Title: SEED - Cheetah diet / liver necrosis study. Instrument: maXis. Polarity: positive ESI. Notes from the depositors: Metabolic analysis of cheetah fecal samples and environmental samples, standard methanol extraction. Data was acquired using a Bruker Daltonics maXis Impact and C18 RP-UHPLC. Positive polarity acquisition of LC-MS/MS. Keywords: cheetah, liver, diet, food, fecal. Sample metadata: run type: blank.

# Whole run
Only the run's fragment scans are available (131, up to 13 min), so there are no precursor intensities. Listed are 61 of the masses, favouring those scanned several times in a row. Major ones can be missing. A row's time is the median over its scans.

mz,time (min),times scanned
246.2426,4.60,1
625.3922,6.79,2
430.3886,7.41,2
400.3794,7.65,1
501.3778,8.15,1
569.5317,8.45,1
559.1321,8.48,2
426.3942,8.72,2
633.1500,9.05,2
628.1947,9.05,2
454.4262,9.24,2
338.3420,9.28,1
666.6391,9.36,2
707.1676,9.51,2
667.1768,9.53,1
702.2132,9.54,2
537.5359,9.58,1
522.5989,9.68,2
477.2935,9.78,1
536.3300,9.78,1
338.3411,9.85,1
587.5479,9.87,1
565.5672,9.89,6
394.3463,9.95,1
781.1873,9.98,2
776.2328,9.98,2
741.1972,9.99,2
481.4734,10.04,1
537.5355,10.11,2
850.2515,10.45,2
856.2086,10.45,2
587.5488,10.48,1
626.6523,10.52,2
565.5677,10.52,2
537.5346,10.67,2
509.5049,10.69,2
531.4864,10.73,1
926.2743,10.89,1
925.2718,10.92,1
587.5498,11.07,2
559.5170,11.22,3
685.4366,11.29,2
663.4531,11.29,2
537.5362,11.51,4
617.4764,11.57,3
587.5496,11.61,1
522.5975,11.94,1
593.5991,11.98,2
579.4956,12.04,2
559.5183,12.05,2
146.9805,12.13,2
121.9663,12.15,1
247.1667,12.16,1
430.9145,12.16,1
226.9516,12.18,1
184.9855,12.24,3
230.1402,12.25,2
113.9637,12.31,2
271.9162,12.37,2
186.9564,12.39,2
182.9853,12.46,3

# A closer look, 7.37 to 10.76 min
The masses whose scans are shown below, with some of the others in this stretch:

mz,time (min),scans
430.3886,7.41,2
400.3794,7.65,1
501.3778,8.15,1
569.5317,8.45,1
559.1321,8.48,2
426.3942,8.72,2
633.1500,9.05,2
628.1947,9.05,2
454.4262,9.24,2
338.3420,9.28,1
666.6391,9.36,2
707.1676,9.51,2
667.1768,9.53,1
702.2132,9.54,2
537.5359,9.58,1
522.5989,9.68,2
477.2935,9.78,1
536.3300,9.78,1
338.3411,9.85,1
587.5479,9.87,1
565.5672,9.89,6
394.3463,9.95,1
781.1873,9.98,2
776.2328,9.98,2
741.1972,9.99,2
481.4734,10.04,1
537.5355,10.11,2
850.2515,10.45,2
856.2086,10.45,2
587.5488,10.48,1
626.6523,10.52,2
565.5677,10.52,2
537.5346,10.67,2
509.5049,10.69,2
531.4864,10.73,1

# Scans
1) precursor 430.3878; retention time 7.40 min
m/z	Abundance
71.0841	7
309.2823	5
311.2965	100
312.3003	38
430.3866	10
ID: Ion formula C25H52NO4+; adduct and structure open. This scan alone may not settle the call.

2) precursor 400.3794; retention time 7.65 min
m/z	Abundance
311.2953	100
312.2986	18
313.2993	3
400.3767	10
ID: Tentatively 2-hydroxyethyl-dimethyl-(2-octadecanoyloxyethyl)azanium, CCCCCCCCCCCCCCCCCC(=O)OCC[N+](C)(C)CCO or a related isomer (C24H50NO3, [M]+).
Peak assignments: 311.2953: C20H39O2+ | 400.3767: C24H50NO3+ (precursor)

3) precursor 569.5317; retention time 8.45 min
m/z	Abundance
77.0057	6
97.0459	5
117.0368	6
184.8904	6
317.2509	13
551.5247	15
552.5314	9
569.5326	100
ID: Reads as inorganic or metal-containing ion.

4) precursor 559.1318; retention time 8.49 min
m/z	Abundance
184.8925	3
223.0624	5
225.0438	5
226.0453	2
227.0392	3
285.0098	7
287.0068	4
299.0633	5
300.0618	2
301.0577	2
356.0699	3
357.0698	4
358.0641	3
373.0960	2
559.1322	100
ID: Reads as siloxane background ion.

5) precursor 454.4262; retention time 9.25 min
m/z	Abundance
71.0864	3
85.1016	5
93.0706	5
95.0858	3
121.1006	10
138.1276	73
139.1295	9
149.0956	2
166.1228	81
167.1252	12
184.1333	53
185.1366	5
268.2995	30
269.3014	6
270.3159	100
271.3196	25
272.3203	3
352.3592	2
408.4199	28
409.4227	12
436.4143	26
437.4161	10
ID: Tentatively 10-(octadecylamino)-10-oxodecanoic acid, CCCCCCCCCCCCCCCCCCNC(=O)CCCCCCCCC(=O)O or a related isomer (C28H55NO3, [M+H]+).
Peak assignments: 85.1016: C6H13+ | 93.0706: C7H9+ | 121.1006: C9H13+ | 138.1276: C9H16N+ | 166.1228: C10H16NO+ | 184.1333: C10H18NO2+ | 268.2995: C18H38N+ | 270.3159: C18H40N+ | 408.4199: C27H54NO+ | 436.4143: C28H54NO2+

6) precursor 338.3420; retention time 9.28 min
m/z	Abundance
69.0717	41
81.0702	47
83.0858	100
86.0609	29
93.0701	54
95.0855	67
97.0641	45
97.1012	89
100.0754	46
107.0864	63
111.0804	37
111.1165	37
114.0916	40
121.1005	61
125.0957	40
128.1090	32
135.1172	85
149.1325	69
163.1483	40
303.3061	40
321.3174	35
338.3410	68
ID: C22H44NO+; most likely C22H43NO as [M+H]+. No structure assigned. Likely class: Fatty Acyls.
Peak assignments: 81.0702: C6H9+ | 83.0858: C6H11+ | 86.0609: C4H8NO+ | 93.0701: C7H9+ | 95.0855: C7H11+ | 97.0641: C6H9O+ | 97.1012: C7H13+ | 100.0754: C5H10NO+ | 107.0864: C8H11+ | 111.0804: C7H11O+ | 111.1165: C8H15+ | 114.0916: C6H12NO+ | 121.1005: C9H13+ | 125.0957: C8H13O+ | 135.1172: C10H15+ | 149.1325: C11H17+ | 163.1483: C12H19+ | 303.3061: C22H39+ | 338.3410: C22H44NO+ (precursor)

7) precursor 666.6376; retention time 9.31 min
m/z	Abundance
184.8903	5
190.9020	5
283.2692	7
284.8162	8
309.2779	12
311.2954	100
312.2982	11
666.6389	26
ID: Best ion formula, uncertain: C42H84NO4+.
Peak assignments: 309.2779: C20H37O2+ | 311.2954: C20H39O2+ | 666.6389: C42H84NO4+ (precursor)

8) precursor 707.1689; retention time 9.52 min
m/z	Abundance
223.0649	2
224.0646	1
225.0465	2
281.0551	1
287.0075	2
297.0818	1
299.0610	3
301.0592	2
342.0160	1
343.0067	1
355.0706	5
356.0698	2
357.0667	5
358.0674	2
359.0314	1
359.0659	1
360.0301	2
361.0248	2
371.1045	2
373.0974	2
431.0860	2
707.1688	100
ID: Reads as siloxane background ion. This scan alone may not settle the call.

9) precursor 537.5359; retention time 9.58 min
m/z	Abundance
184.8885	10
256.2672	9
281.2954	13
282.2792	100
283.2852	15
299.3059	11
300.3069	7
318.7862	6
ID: Tentatively N-[2-(hexadecanoylamino)ethyl]hexadecanamide, CCCCCCCCCCCCCCCC(=O)NCCNC(=O)CCCCCCCCCCCCCCC or a related isomer (C34H68N2O2, [M+H]+).
Peak assignments: 281.2954: C18H37N2+ | 282.2792: C18H36NO+ | 299.3059: C18H39N2O+

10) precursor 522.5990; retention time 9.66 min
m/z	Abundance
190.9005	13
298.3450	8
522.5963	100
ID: Best ion formula, uncertain: C36H76N+. This scan alone may not settle the call.

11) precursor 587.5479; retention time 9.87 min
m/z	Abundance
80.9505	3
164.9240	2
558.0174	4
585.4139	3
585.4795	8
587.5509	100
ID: Ion formula C36H72N2NaO2+; adduct and structure open. Another ion of the same compound would help confirm this.

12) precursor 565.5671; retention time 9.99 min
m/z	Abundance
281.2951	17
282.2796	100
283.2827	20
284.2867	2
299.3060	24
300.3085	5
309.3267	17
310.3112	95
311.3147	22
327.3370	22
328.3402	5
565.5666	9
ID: Likely N-[2-(hexadecanoylamino)ethyl]octadecanamide, CCCCCCCCCCCCCCCCCC(=O)NCCNC(=O)CCCCCCCCCCCCCCC or a close isomer (C36H72N2O2, [M+H]+).
Peak assignments: 281.2951: C18H37N2+ | 282.2796: C18H36NO+ | 299.3060: C18H39N2O+ | 309.3267: C20H41N2+ | 310.3112: C20H40NO+ | 327.3370: C20H43N2O+ | 565.5666: C36H73N2O2+ (precursor)

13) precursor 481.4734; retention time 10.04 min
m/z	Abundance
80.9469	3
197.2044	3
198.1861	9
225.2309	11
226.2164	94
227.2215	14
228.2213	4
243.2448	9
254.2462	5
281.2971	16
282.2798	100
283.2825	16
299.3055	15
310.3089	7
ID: Formula candidates: C30H61N2O2+, score 0.62. The first would be C30H60N2O2 as [M+H]+. If C30H61N2O2+: assigned ions: 299.3055 C18H39N2O+, 282.2798 C18H36NO+, 226.2164 C14H28NO+, 198.1861 C12H24NO+.

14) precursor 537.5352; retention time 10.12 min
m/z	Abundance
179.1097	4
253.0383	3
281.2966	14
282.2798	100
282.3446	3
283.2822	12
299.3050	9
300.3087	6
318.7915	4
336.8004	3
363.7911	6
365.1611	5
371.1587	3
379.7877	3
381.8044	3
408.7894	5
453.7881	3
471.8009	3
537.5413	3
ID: Tentatively N-[2-(hexadecanoylamino)ethyl]hexadecanamide, CCCCCCCCCCCCCCCC(=O)NCCNC(=O)CCCCCCCCCCCCCCC or a related isomer (C34H68N2O2, [M+H]+). This scan alone may not settle the call.
Peak assignments: 281.2966: C18H37N2+ | 282.2798: C18H36NO+ | 299.3050: C18H39N2O+ | 537.5413: C34H69N2O2+ (precursor)

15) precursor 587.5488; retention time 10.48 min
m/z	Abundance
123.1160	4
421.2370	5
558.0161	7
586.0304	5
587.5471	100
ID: Ion formula C36H72N2NaO2+; adduct and structure open. Another ion of the same compound would help confirm this.

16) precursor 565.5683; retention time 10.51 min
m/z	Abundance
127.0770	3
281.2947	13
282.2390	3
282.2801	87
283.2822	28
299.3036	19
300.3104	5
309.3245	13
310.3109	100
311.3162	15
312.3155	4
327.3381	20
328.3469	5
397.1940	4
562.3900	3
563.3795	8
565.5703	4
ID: Likely N-[2-(hexadecanoylamino)ethyl]octadecanamide, CCCCCCCCCCCCCCCCCC(=O)NCCNC(=O)CCCCCCCCCCCCCCC or a close isomer (C36H72N2O2, [M+H]+).
Peak assignments: 281.2947: C18H37N2+ | 282.2801: C18H36NO+ | 310.3109: C20H40NO+ | 327.3381: C20H43N2O+ | 565.5703: C36H73N2O2+ (precursor)

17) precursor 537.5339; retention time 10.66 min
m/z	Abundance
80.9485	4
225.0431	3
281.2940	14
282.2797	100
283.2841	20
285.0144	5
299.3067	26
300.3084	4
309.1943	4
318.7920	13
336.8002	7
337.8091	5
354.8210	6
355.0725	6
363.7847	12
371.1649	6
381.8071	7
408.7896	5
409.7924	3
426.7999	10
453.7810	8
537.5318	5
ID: Tentatively N-[2-(hexadecanoylamino)ethyl]hexadecanamide, CCCCCCCCCCCCCCCC(=O)NCCNC(=O)CCCCCCCCCCCCCCC or a related isomer (C34H68N2O2, [M+H]+). Likely class: Fatty Acyls.
Peak assignments: 281.2940: C18H37N2+ | 282.2797: C18H36NO+ | 299.3067: C18H39N2O+ | 537.5318: C34H69N2O2+ (precursor)

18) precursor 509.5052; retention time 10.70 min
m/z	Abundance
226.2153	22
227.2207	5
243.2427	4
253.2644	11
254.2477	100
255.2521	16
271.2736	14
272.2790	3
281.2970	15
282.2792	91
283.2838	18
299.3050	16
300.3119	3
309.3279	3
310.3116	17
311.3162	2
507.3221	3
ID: Tentatively N-[2-(tetradecanoylamino)ethyl]hexadecanamide, CCCCCCCCCCCCCCCC(=O)NCCNC(=O)CCCCCCCCCCCCC or a related isomer (C32H64N2O2, [M+H]+). Likely class: Fatty Acyls.
Peak assignments: 253.2644: C16H33N2+ | 254.2477: C16H32NO+ | 271.2736: C16H35N2O+ | 282.2792: C18H36NO+ | 299.3050: C18H39N2O+ | 310.3116: C20H40NO+

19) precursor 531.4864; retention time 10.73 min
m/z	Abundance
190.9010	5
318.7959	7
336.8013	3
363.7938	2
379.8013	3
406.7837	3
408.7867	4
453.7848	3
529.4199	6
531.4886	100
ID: Appears at about the same time as scan 18, and together they fit one molecule, C32H64N2O2, as [M+H]+ there and [M+Na]+ here. So this ion is probably C32H64N2NaO2+.

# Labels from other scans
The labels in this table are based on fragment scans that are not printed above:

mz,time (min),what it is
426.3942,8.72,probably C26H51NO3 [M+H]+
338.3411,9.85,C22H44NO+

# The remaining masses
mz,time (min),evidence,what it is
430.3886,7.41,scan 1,probably C25H52NO4+
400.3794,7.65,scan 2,"tentatively 2-hydroxyethyl-dimethyl-(2-octadecanoyloxyethyl)azanium or an isomer, C24H50NO3 [M]+, usually a lab contaminant"
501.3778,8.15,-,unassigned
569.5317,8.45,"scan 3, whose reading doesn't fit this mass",unassigned
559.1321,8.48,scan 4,probably a siloxane background ion
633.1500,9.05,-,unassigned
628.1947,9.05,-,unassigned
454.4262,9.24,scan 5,"tentatively 10-(octadecylamino)-10-oxodecanoic acid or an isomer, C28H55NO3 [M+H]+, usually a lab contaminant"
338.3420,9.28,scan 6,probably C22H43NO [M+H]+
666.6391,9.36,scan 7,tentatively C42H84NO4+
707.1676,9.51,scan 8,probably a siloxane background ion
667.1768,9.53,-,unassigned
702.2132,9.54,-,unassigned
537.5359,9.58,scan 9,"tentatively N-[2-(hexadecanoylamino)ethyl]hexadecanamide or an isomer, C34H68N2O2 [M+H]+, usually a lab contaminant"
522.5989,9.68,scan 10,tentatively C36H76N+
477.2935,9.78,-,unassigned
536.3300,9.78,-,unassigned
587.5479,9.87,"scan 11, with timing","probably [M+Na]+ of the molecule that gives 565.5672 (likely N-[2-(hexadecanoylamino)ethyl]octadecanamide or an isomer), usually a lab contaminant"
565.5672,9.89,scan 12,"likely N-[2-(hexadecanoylamino)ethyl]octadecanamide or an isomer, C36H72N2O2 [M+H]+, usually a lab contaminant"
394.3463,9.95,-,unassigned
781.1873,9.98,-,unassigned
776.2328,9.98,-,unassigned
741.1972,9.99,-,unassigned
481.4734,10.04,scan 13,unassigned
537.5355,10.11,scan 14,"tentatively N-[2-(hexadecanoylamino)ethyl]hexadecanamide or an isomer, C34H68N2O2 [M+H]+, usually a lab contaminant"
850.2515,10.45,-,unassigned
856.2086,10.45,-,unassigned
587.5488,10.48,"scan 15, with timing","probably [M+Na]+ of the molecule that gives 565.5677 (likely N-[2-(hexadecanoylamino)ethyl]octadecanamide or an isomer), usually a lab contaminant"
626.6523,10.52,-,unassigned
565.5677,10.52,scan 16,"likely N-[2-(hexadecanoylamino)ethyl]octadecanamide or an isomer, C36H72N2O2 [M+H]+, usually a lab contaminant"
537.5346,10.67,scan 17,"tentatively N-[2-(hexadecanoylamino)ethyl]hexadecanamide or an isomer, C34H68N2O2 [M+H]+, usually a lab contaminant"
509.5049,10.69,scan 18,"tentatively N-[2-(tetradecanoylamino)ethyl]hexadecanamide or an isomer, C32H64N2O2 [M+H]+, usually a lab contaminant"
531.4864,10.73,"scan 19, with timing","probably [M+Na]+ of the molecule that gives 509.5049 (C32H64N2O2), usually a lab contaminant"

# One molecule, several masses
- At 9.89 min, 2 masses probably come from one molecule, likely N-[2-(hexadecanoylamino)ethyl]octadecanamide or an isomer (C36H72N2O2), usually a lab contaminant: 565.5672 [M+H]+ and 587.5479 [M+Na]+.
- At 10.52 min, 2 masses probably come from one molecule, likely N-[2-(hexadecanoylamino)ethyl]octadecanamide or an isomer (C36H72N2O2), usually a lab contaminant: 565.5677 [M+H]+ and 587.5488 [M+Na]+.
- At 10.69 min, 2 masses probably come from one molecule, tentatively N-[2-(tetradecanoylamino)ethyl]hexadecanamide or an isomer (C32H64N2O2), usually a lab contaminant: 509.5049 [M+H]+ and 531.4864 [M+Na]+.